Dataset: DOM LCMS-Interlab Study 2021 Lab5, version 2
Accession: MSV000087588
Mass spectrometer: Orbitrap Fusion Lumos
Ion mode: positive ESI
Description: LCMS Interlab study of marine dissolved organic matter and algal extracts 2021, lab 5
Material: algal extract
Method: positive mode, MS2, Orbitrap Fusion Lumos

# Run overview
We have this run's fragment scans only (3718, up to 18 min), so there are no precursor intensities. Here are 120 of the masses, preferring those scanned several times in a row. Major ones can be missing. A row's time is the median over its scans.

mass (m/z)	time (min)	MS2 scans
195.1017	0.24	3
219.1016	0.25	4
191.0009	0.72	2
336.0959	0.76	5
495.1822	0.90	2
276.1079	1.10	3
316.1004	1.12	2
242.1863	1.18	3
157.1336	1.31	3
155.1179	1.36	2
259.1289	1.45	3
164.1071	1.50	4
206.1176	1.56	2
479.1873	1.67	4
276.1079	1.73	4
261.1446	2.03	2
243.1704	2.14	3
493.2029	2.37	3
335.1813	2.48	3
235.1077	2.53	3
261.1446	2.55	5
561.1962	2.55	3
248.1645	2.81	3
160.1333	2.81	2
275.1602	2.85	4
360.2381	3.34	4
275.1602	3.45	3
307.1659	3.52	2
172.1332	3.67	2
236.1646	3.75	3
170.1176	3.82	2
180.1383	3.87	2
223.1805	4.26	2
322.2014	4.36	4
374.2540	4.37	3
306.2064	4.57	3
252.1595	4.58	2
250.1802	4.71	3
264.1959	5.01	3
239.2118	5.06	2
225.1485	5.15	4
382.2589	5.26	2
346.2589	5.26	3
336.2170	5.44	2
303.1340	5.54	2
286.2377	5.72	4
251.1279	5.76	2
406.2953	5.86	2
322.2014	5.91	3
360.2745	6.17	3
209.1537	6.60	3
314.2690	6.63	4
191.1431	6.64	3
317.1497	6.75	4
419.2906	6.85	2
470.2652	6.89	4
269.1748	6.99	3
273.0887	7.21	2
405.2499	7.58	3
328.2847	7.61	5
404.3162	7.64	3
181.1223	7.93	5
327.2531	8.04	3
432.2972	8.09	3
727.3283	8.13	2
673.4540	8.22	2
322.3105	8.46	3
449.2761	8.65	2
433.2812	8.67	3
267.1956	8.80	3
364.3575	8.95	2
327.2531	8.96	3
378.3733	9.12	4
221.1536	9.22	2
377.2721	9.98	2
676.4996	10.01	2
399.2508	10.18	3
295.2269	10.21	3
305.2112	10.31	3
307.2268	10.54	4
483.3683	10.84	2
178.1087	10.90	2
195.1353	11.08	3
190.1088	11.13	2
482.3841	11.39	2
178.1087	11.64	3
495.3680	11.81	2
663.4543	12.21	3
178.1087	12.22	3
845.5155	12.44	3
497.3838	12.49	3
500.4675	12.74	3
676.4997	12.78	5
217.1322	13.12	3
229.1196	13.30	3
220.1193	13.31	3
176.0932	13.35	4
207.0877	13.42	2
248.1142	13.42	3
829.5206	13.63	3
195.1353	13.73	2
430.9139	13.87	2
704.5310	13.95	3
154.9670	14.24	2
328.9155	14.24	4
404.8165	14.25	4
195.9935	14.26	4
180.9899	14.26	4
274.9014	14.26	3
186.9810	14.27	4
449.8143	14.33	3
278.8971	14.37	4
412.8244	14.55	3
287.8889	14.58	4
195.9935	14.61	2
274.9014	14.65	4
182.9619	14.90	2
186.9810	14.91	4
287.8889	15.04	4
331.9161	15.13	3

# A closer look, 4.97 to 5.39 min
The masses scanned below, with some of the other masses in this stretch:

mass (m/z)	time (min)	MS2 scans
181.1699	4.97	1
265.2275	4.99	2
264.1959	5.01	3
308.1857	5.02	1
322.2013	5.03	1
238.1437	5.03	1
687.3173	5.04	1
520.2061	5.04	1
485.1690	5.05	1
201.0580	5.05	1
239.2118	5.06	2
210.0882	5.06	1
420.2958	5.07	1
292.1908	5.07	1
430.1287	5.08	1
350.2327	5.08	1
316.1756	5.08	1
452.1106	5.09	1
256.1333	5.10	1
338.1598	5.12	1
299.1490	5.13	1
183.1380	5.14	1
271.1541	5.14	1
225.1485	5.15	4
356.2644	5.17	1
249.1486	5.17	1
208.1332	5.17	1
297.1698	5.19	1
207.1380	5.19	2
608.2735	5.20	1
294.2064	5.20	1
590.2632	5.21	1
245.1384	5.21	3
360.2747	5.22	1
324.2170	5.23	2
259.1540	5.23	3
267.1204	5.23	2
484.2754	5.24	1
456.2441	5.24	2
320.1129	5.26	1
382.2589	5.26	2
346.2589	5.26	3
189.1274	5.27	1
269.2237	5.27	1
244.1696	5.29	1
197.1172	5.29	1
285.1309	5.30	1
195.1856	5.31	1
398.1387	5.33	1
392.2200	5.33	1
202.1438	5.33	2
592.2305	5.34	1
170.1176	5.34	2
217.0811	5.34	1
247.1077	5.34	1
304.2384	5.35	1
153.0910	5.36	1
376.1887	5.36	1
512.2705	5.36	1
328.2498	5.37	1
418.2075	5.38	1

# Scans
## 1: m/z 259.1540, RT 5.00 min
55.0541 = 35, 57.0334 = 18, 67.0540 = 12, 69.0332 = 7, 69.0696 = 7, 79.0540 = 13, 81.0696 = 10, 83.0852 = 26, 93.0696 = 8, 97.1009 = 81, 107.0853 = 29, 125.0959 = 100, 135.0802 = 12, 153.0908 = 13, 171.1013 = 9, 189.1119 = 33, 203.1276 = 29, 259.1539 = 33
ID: Ion C13H23O5+, likely [M+H]+ of C13H22O5; structure open. Likely class: Fatty Acyls.
Structure candidates for C13H22O5 [M+H]+, most likely first: 5% COC(=O)CCCCCCCC(=O)OCC1CO1 (in silico) | 4% 9-[(3-methyloxiran-2-yl)methoxy]-9-oxononanoic acid, CC1OC1COC(=O)CCCCCCCC(=O)O | 3% 10-(oxiran-2-ylmethoxy)-10-oxodecanoic acid, O=C(O)CCCCCCCCC(=O)OCC1CO1 | 88% not listed
Assigned peaks: m/z 55.0541 C4H7+ | m/z 57.0334 C3H5O+ | m/z 67.0540 C5H7+ | m/z 69.0332 C4H5O+ | m/z 69.0696 C5H9+ | m/z 79.0540 C6H7+ | m/z 81.0696 C6H9+ | m/z 83.0852 C6H11+ | m/z 93.0696 C7H9+ | m/z 97.1009 C7H13+ | m/z 107.0853 C8H11+ | m/z 125.0959 C8H13O+ | m/z 135.0802 C9H11O+ | m/z 153.0908 C9H13O2+ | m/z 171.1013 C9H15O3+ | m/z 189.1119 C9H17O4+ | m/z 203.1276 C10H19O4+ | m/z 259.1539 precursor

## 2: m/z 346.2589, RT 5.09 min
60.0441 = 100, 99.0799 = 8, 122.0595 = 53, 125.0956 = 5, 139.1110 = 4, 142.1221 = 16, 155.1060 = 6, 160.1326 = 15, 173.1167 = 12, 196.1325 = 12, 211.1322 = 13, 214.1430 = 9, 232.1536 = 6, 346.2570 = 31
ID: C18H36NO5+ fits the precursor's mass; [M+H]+ of C18H35NO5. Structure not assigned.
Assigned peaks: m/z 60.0441 C2H6NO+ | m/z 99.0799 C6H11O+ | m/z 122.0595 C7H8NO+ | m/z 125.0956 C8H13O+ | m/z 139.1110 C9H15O+ | m/z 142.1221 C8H16NO+ | m/z 155.1060 C9H15O2+ | m/z 160.1326 C8H18NO2+ | m/z 173.1167 C9H17O3+ | m/z 214.1430 C11H20NO3+ | m/z 232.1536 C11H22NO4+ | m/z 346.2570 precursor

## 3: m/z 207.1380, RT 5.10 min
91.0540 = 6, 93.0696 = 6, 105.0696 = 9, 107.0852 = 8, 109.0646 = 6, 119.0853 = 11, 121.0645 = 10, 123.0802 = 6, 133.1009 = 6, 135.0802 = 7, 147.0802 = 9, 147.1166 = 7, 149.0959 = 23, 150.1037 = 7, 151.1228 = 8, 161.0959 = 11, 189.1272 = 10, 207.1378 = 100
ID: Ion C13H19O2+, likely [M+H]+ of C13H18O2; structure open.
Structure candidates for C13H18O2 [M+H]+, most likely first: 7% 4-Oxo-b-ionone, CC(=O)C=CC1=C(C)C(=O)CCC1(C)C | 6% CC1=CCC2(O1)C(C)=CC(=O)CC2(C)C | 5% 3,5,5-trimethyl-4-[(E)-3-oxobut-1-enyl]cyclohex-3-en-1-one, CC(=O)C=CC1=C(C)CC(=O)CC1(C)C | 82% not listed
Assigned peaks: m/z 91.0540 C7H7+ | m/z 93.0696 C7H9+ | m/z 105.0696 C8H9+ | m/z 107.0852 C8H11+ | m/z 109.0646 C7H9O+ | m/z 119.0853 C9H11+ | m/z 121.0645 C8H9O+ | m/z 123.0802 C8H11O+ | m/z 133.1009 C10H13+ | m/z 135.0802 C9H11O+ | m/z 147.0802 C10H11O+ | m/z 147.1166 C11H15+ | m/z 149.0959 C10H13O+ | m/z 150.1037 C10H14O+• | m/z 161.0959 C11H13O+ | m/z 189.1272 C13H17O+ | m/z 207.1378 precursor

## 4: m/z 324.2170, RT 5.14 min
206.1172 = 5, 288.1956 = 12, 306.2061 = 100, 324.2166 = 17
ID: Ion C18H30NO4+, likely [M+H]+ of C18H29NO4; structure open.
Assigned peaks: m/z 206.1172 C12H16NO2+ | m/z 288.1956 C18H26NO2+ | m/z 306.2061 C18H28NO3+ | m/z 324.2166 precursor

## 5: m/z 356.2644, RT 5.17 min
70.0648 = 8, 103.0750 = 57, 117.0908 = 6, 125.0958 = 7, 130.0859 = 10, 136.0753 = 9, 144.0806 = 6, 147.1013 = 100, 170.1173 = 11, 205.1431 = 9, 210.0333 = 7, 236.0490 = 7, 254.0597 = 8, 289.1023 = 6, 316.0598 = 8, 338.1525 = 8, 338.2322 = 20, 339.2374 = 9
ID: Tentative composition C16H38NO7+. The call may need more than this one scan.
Structure candidates for C16H34O7 [M+NH4]+, most likely first: 37% CCCCOCCOCCOCCOCCOCCOCCO | 63% not listed
Assigned peaks: m/z 103.0750 C5H11O2+ | m/z 117.0908 C6H13O2+ | m/z 125.0958 C8H13O+ | m/z 147.1013 C7H15O3+ | m/z 170.1173 C9H16NO2+

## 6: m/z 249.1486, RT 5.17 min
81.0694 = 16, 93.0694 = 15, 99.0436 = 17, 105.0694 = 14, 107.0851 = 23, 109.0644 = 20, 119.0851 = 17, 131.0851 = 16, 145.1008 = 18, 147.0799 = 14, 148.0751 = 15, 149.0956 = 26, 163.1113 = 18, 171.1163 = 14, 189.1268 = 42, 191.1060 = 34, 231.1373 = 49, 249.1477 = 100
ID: Composition C15H21O3+; not identified further.
Assigned peaks: m/z 81.0694 C6H9+ | m/z 93.0694 C7H9+ | m/z 99.0436 C5H7O2+ | m/z 105.0694 C8H9+ | m/z 107.0851 C8H11+ | m/z 109.0644 C7H9O+ | m/z 119.0851 C9H11+ | m/z 131.0851 C10H11+ | m/z 145.1008 C11H13+ | m/z 147.0799 C10H11O+ | m/z 149.0956 C10H13O+ | m/z 163.1113 C11H15O+ | m/z 171.1163 C13H15+ | m/z 189.1268 C13H17O+ | m/z 191.1060 C12H15O2+ | m/z 231.1373 C15H19O2+ | m/z 249.1477 precursor

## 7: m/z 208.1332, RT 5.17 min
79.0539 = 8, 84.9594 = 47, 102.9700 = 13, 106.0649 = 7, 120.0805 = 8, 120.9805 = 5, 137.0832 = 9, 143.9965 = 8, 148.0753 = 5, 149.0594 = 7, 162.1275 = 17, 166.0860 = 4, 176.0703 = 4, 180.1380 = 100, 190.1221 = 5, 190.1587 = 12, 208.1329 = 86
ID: Composition C12H18NO2+; not identified further. Likely class: Pyridines and derivatives.
Assigned peaks: m/z 79.0539 C6H7+ | m/z 106.0649 C7H8N+ | m/z 120.0805 C8H10N+ | m/z 148.0753 C9H10NO+ | m/z 149.0594 C9H9O2+ | m/z 162.1275 C11H16N+ | m/z 166.0860 C9H12NO2+ | m/z 180.1380 C11H18NO+ | m/z 190.1221 C12H16NO+ | m/z 208.1329 precursor

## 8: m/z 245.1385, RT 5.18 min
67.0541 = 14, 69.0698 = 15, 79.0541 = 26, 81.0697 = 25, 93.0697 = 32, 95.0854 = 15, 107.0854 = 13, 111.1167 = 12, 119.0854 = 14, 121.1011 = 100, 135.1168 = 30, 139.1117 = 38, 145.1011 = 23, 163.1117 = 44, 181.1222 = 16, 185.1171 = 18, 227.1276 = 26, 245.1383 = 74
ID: Ion C12H21O5+, likely [M+H]+ of C12H20O5; structure open.
Structure candidates for C12H20O5 [M+H]+, most likely first: 5% Pandangolide 1a, CC1CCCCCC(O)C(=O)C(O)CC(=O)O1 | 5% 6-[5-(carboxymethyl)oxolan-2-yl]hexanoic acid, O=C(O)CCCCCC1CCC(CC(=O)O)O1 | 3% O=C(O)CCCCCCCC1OC(=O)CC1O | 87% not listed
Assigned peaks: m/z 67.0541 C5H7+ | m/z 69.0698 C5H9+ | m/z 79.0541 C6H7+ | m/z 81.0697 C6H9+ | m/z 93.0697 C7H9+ | m/z 95.0854 C7H11+ | m/z 107.0854 C8H11+ | m/z 111.1167 C8H15+ | m/z 119.0854 C9H11+ | m/z 121.1011 C9H13+ | m/z 135.1168 C10H15+ | m/z 139.1117 C9H15O+ | m/z 145.1011 C11H13+ | m/z 163.1117 C11H15O+ | m/z 181.1222 C11H17O2+ | m/z 185.1171 C10H17O3+ | m/z 227.1276 C12H19O4+ | m/z 245.1383 precursor

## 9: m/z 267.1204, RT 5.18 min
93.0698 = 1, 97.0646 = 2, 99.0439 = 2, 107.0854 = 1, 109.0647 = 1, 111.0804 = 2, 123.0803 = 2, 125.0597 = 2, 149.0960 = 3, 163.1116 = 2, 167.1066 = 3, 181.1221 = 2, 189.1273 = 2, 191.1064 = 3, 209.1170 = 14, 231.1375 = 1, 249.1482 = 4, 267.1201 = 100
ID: Ion C12H20NaO5+, likely [M+Na]+ of C12H20O5; structure open.
Assigned peaks: m/z 93.0698 C7H9+ | m/z 97.0646 C6H9O+ | m/z 99.0439 C5H7O2+ | m/z 107.0854 C8H11+ | m/z 109.0647 C7H9O+ | m/z 111.0804 C7H11O+ | m/z 123.0803 C8H11O+ | m/z 125.0597 C7H9O2+ | m/z 149.0960 C10H13O+ | m/z 163.1116 C11H15O+ | m/z 167.1066 C10H15O2+ | m/z 181.1221 C11H17O2+ | m/z 191.1064 C12H15O2+ | m/z 209.1170 C12H17O3+ | m/z 267.1201 precursor

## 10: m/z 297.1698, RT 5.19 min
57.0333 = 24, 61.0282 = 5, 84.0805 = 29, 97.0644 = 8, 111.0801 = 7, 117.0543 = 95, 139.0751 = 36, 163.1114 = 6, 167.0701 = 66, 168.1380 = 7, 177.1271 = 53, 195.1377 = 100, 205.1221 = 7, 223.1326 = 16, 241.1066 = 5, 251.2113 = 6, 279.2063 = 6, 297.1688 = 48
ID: Small ions: 168.1380 C10H18NO+, 167.0701 C9H11O3+, 163.1114 C11H15O+, 139.0751 C8H11O2+, 117.0543 C5H9O3+, 111.0801 C7H11O+, 97.0644 C6H9O+, 84.0805 C5H10N+, 61.0282 C2H5O2+, 57.0333 C3H5O+.

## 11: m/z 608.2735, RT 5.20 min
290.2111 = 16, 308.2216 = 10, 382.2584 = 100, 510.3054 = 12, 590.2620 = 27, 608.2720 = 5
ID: Formula C27H47NO10P2 ([M+H]+), rings plus double bonds: 6. No structure assigned.
Assigned peaks: m/z 290.2111 C18H28NO2+ | m/z 308.2216 C18H30NO3+ | m/z 382.2584 C21H36NO5+ | m/z 590.2620 C27H46NO9P2+ | m/z 608.2720 precursor

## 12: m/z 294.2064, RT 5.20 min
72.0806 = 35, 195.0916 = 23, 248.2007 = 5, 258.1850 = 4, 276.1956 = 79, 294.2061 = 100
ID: Ion C17H28NO3+, likely [M+H]+ of C17H27NO3; structure open.
Assigned peaks: m/z 72.0806 C4H10N+ | m/z 248.2007 C16H26NO+ | m/z 258.1850 C17H24NO+ | m/z 276.1956 C17H26NO2+ | m/z 294.2061 precursor

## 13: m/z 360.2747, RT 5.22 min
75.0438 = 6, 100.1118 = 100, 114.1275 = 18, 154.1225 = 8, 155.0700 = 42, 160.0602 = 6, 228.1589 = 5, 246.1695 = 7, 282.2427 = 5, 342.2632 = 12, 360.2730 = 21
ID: Ion C19H38NO5+, likely [M+H]+ of C19H37NO5; structure open.
Assigned peaks: m/z 75.0438 C3H7O2+ | m/z 100.1118 C6H14N+ | m/z 114.1275 C7H16N+ | m/z 154.1225 C9H16NO+ | m/z 155.0700 C8H11O3+ | m/z 160.0602 C6H10NO4+ | m/z 228.1589 C12H22NO3+ | m/z 246.1695 C12H24NO4+ | m/z 282.2427 C17H32NO2+ | m/z 342.2632 C19H36NO4+ | m/z 360.2730 precursor

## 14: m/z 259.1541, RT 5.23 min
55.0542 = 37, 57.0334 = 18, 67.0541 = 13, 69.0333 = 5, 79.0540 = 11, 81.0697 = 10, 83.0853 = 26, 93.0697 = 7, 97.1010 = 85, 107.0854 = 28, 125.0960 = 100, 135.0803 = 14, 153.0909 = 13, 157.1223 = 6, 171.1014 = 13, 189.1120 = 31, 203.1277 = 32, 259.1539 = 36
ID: Composition C13H23O5+; not identified further. Likely class: Fatty Acyls.
Assigned peaks: m/z 55.0542 C4H7+ | m/z 57.0334 C3H5O+ | m/z 67.0541 C5H7+ | m/z 69.0333 C4H5O+ | m/z 79.0540 C6H7+ | m/z 81.0697 C6H9+ | m/z 83.0853 C6H11+ | m/z 93.0697 C7H9+ | m/z 97.1010 C7H13+ | m/z 107.0854 C8H11+ | m/z 125.0960 C8H13O+ | m/z 135.0803 C9H11O+ | m/z 153.0909 C9H13O2+ | m/z 157.1223 C9H17O2+ | m/z 171.1014 C9H15O3+ | m/z 189.1120 C9H17O4+ | m/z 203.1277 C10H19O4+ | m/z 259.1539 precursor

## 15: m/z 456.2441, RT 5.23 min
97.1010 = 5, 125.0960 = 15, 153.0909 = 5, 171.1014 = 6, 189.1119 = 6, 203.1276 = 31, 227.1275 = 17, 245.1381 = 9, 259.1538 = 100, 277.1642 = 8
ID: Ion C19H38NO11+, likely [M+NH4]+ of C19H34O11; structure open. Likely class: Glycerolipids.
Assigned peaks: m/z 97.1010 C7H13+ | m/z 125.0960 C8H13O+ | m/z 153.0909 C9H13O2+ | m/z 171.1014 C9H15O3+ | m/z 189.1119 C9H17O4+ | m/z 203.1276 C10H19O4+ | m/z 227.1275 C12H19O4+ | m/z 245.1381 C12H21O5+ | m/z 259.1538 C13H23O5+ | m/z 277.1642 C13H25O6+

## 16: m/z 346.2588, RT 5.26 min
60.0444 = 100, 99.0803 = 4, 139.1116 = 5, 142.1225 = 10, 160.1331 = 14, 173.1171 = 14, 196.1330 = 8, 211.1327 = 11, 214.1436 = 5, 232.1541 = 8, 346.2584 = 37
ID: Best formula C18H35NO5 as [M+H]+; not identified further.
Assigned peaks: m/z 60.0444 C2H6NO+ | m/z 99.0803 C6H11O+ | m/z 139.1116 C9H15O+ | m/z 142.1225 C8H16NO+ | m/z 160.1331 C8H18NO2+ | m/z 173.1171 C9H17O3+ | m/z 214.1436 C11H20NO3+ | m/z 232.1541 C11H22NO4+ | m/z 346.2584 precursor

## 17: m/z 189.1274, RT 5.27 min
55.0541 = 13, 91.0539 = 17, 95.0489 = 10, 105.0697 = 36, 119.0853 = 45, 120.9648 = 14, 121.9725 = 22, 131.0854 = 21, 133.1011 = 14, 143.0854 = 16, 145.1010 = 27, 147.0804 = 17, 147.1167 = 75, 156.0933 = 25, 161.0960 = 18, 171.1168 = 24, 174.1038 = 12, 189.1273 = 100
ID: Comes out with scan 3, and together they fit one molecule, C13H18O2, as [M+H]+ there and [M+H-H2O]+ here. That would make the ion C13H17O+.
Assigned peaks: m/z 55.0541 C4H7+ | m/z 91.0539 C7H7+ | m/z 95.0489 C6H7O+ | m/z 105.0697 C8H9+ | m/z 119.0853 C9H11+ | m/z 131.0854 C10H11+ | m/z 133.1011 C10H13+ | m/z 143.0854 C11H11+ | m/z 145.1010 C11H13+ | m/z 147.0804 C10H11O+ | m/z 147.1167 C11H15+ | m/z 156.0933 C12H12+• | m/z 161.0960 C11H13O+ | m/z 171.1168 C13H15+ | m/z 174.1038 C12H14O+• | m/z 189.1273 precursor

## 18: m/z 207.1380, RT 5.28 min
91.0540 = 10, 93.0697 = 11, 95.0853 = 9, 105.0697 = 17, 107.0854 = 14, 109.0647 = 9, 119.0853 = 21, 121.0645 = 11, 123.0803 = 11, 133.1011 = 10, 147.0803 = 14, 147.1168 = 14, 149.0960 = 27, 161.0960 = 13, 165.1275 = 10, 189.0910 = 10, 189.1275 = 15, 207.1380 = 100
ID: Composition C13H19O2+; not identified further.
Assigned peaks: m/z 91.0540 C7H7+ | m/z 93.0697 C7H9+ | m/z 95.0853 C7H11+ | m/z 105.0697 C8H9+ | m/z 107.0854 C8H11+ | m/z 109.0647 C7H9O+ | m/z 119.0853 C9H11+ | m/z 121.0645 C8H9O+ | m/z 123.0803 C8H11O+ | m/z 133.1011 C10H13+ | m/z 147.0803 C10H11O+ | m/z 147.1168 C11H15+ | m/z 149.0960 C10H13O+ | m/z 161.0960 C11H13O+ | m/z 165.1275 C11H17O+ | m/z 189.1275 C13H17O+ | m/z 207.1380 precursor

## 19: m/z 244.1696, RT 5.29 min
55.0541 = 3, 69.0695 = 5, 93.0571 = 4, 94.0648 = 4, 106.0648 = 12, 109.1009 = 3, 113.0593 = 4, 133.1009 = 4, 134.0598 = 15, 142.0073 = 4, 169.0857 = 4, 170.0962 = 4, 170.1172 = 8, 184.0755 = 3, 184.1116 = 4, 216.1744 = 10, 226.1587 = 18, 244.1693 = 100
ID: Ion C16H22NO+, likely [M+H]+ of C16H21NO; structure open.
Structure candidates for C16H21NO [M+H]+, most likely first: 36% 3-anilino-1,7,7-trimethylbicyclo[2.2.1]heptan-2-one, CC12CCC(C(Nc3ccccc3)C1=O)C2(C)C | 64% not listed
Assigned peaks: m/z 55.0541 C4H7+ | m/z 69.0695 C5H9+ | m/z 93.0571 C6H7N+• | m/z 94.0648 C6H8N+ | m/z 106.0648 C7H8N+ | m/z 109.1009 C8H13+ | m/z 133.1009 C10H13+ | m/z 134.0598 C8H8NO+ | m/z 170.0962 C12H12N+ | m/z 184.1116 C13H14N+ | m/z 216.1744 C15H22N+ | m/z 226.1587 C16H20N+ | m/z 244.1693 precursor

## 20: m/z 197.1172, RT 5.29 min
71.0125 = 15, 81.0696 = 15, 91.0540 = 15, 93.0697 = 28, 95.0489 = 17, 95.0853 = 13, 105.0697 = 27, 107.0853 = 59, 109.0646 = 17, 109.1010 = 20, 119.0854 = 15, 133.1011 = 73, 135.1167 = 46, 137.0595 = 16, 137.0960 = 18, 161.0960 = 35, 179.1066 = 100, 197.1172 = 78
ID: Level 2: Loliolide | C11H16O3 | [M+H]+ | CC1(C)CC(O)CC2(C)OC(=O)C=C12. Class: Organoheterocyclic compounds / Benzofurans.
Assigned peaks: m/z 81.0696 C6H9+ | m/z 91.0540 C7H7+ | m/z 93.0697 C7H9+ | m/z 95.0489 C6H7O+ | m/z 95.0853 C7H11+ | m/z 105.0697 C8H9+ | m/z 107.0853 C8H11+ | m/z 109.0646 C7H9O+ | m/z 109.1010 C8H13+ | m/z 119.0854 C9H11+ | m/z 133.1011 C10H13+ | m/z 135.1167 C10H15+ | m/z 137.0595 C8H9O2+ | m/z 137.0960 C9H13O+ | m/z 161.0960 C11H13O+ | m/z 179.1066 C11H15O2+ | m/z 197.1172 precursor

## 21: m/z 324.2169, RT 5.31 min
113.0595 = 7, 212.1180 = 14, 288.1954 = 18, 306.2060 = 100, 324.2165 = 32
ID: Ion C18H30NO4+, likely [M+H]+ of C18H29NO4; structure open.
Assigned peaks: m/z 113.0595 C6H9O2+ | m/z 288.1954 C18H26NO2+ | m/z 306.2060 C18H28NO3+ | m/z 324.2165 precursor

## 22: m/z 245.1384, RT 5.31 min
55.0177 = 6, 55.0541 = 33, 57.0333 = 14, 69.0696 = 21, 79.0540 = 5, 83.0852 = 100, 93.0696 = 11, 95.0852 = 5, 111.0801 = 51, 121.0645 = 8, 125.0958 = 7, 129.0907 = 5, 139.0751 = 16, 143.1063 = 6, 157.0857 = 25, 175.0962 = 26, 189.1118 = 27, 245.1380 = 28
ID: Ion C12H21O5+, likely [M+H]+ of C12H20O5; structure open.
Assigned peaks: m/z 55.0177 C3H3O+ | m/z 55.0541 C4H7+ | m/z 57.0333 C3H5O+ | m/z 69.0696 C5H9+ | m/z 79.0540 C6H7+ | m/z 83.0852 C6H11+ | m/z 93.0696 C7H9+ | m/z 95.0852 C7H11+ | m/z 111.0801 C7H11O+ | m/z 121.0645 C8H9O+ | m/z 125.0958 C8H13O+ | m/z 129.0907 C7H13O2+ | m/z 139.0751 C8H11O2+ | m/z 143.1063 C8H15O2+ | m/z 157.0857 C8H13O3+ | m/z 175.0962 C8H15O4+ | m/z 189.1118 C9H17O4+ | m/z 245.1380 precursor

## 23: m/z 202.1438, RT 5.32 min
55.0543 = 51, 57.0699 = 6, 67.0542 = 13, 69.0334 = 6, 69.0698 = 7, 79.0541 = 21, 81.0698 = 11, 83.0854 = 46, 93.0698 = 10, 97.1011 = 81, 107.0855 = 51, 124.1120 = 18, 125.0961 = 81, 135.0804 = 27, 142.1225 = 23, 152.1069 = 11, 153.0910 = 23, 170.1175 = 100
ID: Composition C10H20NO3+; not identified further. Likely class: Fatty Acyls.
Assigned peaks: m/z 55.0543 C4H7+ | m/z 57.0699 C4H9+ | m/z 67.0542 C5H7+ | m/z 69.0334 C4H5O+ | m/z 69.0698 C5H9+ | m/z 79.0541 C6H7+ | m/z 81.0698 C6H9+ | m/z 83.0854 C6H11+ | m/z 93.0698 C7H9+ | m/z 97.1011 C7H13+ | m/z 107.0855 C8H11+ | m/z 124.1120 C8H14N+ | m/z 125.0961 C8H13O+ | m/z 135.0804 C9H11O+ | m/z 142.1225 C8H16NO+ | m/z 152.1069 C9H14NO+ | m/z 153.0910 C9H13O2+ | m/z 170.1175 C9H16NO2+

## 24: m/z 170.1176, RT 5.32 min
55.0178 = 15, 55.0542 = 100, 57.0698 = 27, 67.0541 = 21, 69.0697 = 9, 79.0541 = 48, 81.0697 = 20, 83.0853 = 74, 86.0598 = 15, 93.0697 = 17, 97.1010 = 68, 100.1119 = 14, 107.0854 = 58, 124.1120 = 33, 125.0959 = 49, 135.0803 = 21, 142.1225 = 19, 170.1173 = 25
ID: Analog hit: Azelaic acid | O=C(O)CCCCCCCC(=O)O | [M+H-H2O]+ | delta -0.9840 | +HN -O. That gives C9H16NO2+. Most simply O replaced by NH (such as acid to amide), position undetermined. The link is tentative.
Assigned peaks: m/z 55.0178 C3H3O+ | m/z 55.0542 C4H7+ | m/z 67.0541 C5H7+ | m/z 69.0697 C5H9+ | m/z 79.0541 C6H7+ | m/z 81.0697 C6H9+ | m/z 83.0853 C6H11+ | m/z 86.0598 C4H8NO+ | m/z 93.0697 C7H9+ | m/z 97.1010 C7H13+ | m/z 100.1119 C6H14N+ | m/z 107.0854 C8H11+ | m/z 124.1120 C8H14N+ | m/z 125.0959 C8H13O+ | m/z 135.0803 C9H11O+ | m/z 170.1173 precursor

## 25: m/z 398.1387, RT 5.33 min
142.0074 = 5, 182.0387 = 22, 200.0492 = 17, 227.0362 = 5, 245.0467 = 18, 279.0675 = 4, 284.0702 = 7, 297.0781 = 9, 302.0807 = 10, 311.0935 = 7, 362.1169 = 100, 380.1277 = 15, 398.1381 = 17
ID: The ion is best explained as C25H20NO4+.
Assigned peaks: m/z 284.0702 C19H10NO2+ | m/z 302.0807 C19H12NO3+ | m/z 362.1169 C25H16NO2+ | m/z 380.1277 C25H18NO3+ | m/z 398.1381 precursor

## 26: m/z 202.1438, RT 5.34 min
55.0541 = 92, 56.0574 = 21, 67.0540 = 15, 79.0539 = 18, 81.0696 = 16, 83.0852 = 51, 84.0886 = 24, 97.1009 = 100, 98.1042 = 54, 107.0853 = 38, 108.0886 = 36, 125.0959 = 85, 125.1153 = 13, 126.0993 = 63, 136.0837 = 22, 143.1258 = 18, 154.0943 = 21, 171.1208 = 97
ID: Composition C10H20NO3+; not identified further.
Assigned peaks: m/z 55.0541 C4H7+ | m/z 67.0540 C5H7+ | m/z 79.0539 C6H7+ | m/z 81.0696 C6H9+ | m/z 83.0852 C6H11+ | m/z 97.1009 C7H13+ | m/z 107.0853 C8H11+ | m/z 125.0959 C8H13O+

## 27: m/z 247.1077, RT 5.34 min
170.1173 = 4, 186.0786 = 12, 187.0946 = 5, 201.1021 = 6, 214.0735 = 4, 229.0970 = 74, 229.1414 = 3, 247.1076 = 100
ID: Ion C13H15N2O3+, likely [M+H]+ of C13H14N2O3; structure open.
Structure candidates for C13H14N2O3 [M+H]+, most likely first: 22% Caerulomycin G, COc1cc(CO)nc(-c2ccccn2)c1OC | 78% not listed
Assigned peaks: m/z 186.0786 C11H10N2O+• | m/z 201.1021 C12H13N2O+ | m/z 229.0970 C13H13N2O2+ | m/z 247.1076 precursor

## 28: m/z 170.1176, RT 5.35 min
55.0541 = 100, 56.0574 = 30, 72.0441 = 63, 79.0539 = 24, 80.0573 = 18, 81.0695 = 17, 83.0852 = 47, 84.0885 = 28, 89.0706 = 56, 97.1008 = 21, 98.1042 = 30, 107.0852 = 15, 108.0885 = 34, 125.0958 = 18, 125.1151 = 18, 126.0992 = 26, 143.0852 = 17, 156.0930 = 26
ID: Composition C9H16NO2+; not identified further. May be an in-source fragment.
Assigned peaks: m/z 55.0541 C4H7+ | m/z 72.0441 C3H6NO+ | m/z 79.0539 C6H7+ | m/z 81.0695 C6H9+ | m/z 83.0852 C6H11+ | m/z 97.1008 C7H13+ | m/z 107.0852 C8H11+ | m/z 125.0958 C8H13O+

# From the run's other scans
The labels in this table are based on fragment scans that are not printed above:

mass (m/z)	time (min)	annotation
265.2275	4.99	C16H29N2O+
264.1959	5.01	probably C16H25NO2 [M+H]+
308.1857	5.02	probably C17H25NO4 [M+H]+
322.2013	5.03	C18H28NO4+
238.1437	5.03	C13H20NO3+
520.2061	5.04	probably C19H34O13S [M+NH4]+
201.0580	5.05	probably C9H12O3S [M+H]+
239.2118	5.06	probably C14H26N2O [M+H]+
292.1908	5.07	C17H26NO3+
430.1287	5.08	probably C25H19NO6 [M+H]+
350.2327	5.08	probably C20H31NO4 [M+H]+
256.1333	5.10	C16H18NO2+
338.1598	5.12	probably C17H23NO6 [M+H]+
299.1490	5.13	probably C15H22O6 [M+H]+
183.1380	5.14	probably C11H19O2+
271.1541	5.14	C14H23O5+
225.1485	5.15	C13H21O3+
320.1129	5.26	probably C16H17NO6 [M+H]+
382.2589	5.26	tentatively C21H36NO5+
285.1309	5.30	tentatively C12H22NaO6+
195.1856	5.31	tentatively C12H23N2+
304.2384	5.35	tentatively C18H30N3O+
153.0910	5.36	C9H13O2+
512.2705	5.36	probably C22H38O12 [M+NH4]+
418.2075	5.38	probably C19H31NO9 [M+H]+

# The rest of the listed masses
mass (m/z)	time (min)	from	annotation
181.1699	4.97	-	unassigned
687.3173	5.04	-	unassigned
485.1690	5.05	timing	probably [M+H-H2O]+ of the molecule that gives 520.2061 (C19H34O13S)
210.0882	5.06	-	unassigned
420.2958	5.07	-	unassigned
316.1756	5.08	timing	probably [M+NH4]+ of the molecule that gives 299.1490 (C15H22O6)
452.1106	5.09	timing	probably [M+Na]+ of the molecule that gives 430.1287 (C25H19NO6)
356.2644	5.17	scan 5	tentatively C16H38NO7+
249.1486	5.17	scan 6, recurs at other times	C15H21O3+ (perhaps background, or a peak's tail)
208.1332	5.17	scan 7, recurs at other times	C12H18NO2+ (perhaps background, or a peak's tail)
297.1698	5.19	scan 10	unassigned
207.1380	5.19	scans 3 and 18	probably C13H18O2 [M+H]+
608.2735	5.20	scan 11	probably C27H47NO10P2 [M+H]+
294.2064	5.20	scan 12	probably C17H27NO3 [M+H]+
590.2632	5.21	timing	probably [M+H-H2O]+ of the molecule that gives 608.2735 (C27H47NO10P2)
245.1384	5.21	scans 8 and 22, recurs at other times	probably C12H20O5 [M+H]+ (perhaps background, or a peak's tail)
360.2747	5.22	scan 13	probably C19H37NO5 [M+H]+
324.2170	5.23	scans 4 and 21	probably C18H29NO4 [M+H]+
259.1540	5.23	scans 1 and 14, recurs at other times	probably C13H22O5 [M+H]+ (perhaps background, or a peak's tail)
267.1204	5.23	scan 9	probably C12H20O5 [M+Na]+
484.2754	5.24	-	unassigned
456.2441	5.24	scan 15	probably C19H34O11 [M+NH4]+
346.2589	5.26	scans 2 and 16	probably C18H35NO5 [M+H]+
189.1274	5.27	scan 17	C13H17O+
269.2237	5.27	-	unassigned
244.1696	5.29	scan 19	probably C16H21NO [M+H]+
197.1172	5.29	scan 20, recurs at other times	putatively Loliolide, C11H16O3 [M+H]+ (perhaps background, or a peak's tail)
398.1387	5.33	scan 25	C25H20NO4+
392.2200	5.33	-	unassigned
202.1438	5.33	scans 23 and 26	C10H20NO3+
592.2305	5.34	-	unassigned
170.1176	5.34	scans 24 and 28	C9H16NO2+
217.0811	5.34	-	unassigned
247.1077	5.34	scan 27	probably C13H14N2O3 [M+H]+
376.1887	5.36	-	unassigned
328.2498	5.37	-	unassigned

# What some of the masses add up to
- At 5.04 min, 2 masses probably come from one molecule, C19H34O13S: 520.2061 [M+NH4]+ and 485.1690 [M+H-H2O]+.
- At 5.08 min, 2 masses probably come from one molecule, C25H19NO6: 430.1287 [M+H]+ and 452.1106 [M+Na]+.
- At 5.13 min, 2 masses probably come from one molecule, C15H22O6: 299.1490 [M+H]+ and 316.1756 [M+NH4]+.
- At 5.20 min, 2 masses probably come from one molecule, C27H47NO10P2: 608.2735 [M+H]+ and 590.2632 [M+H-H2O]+.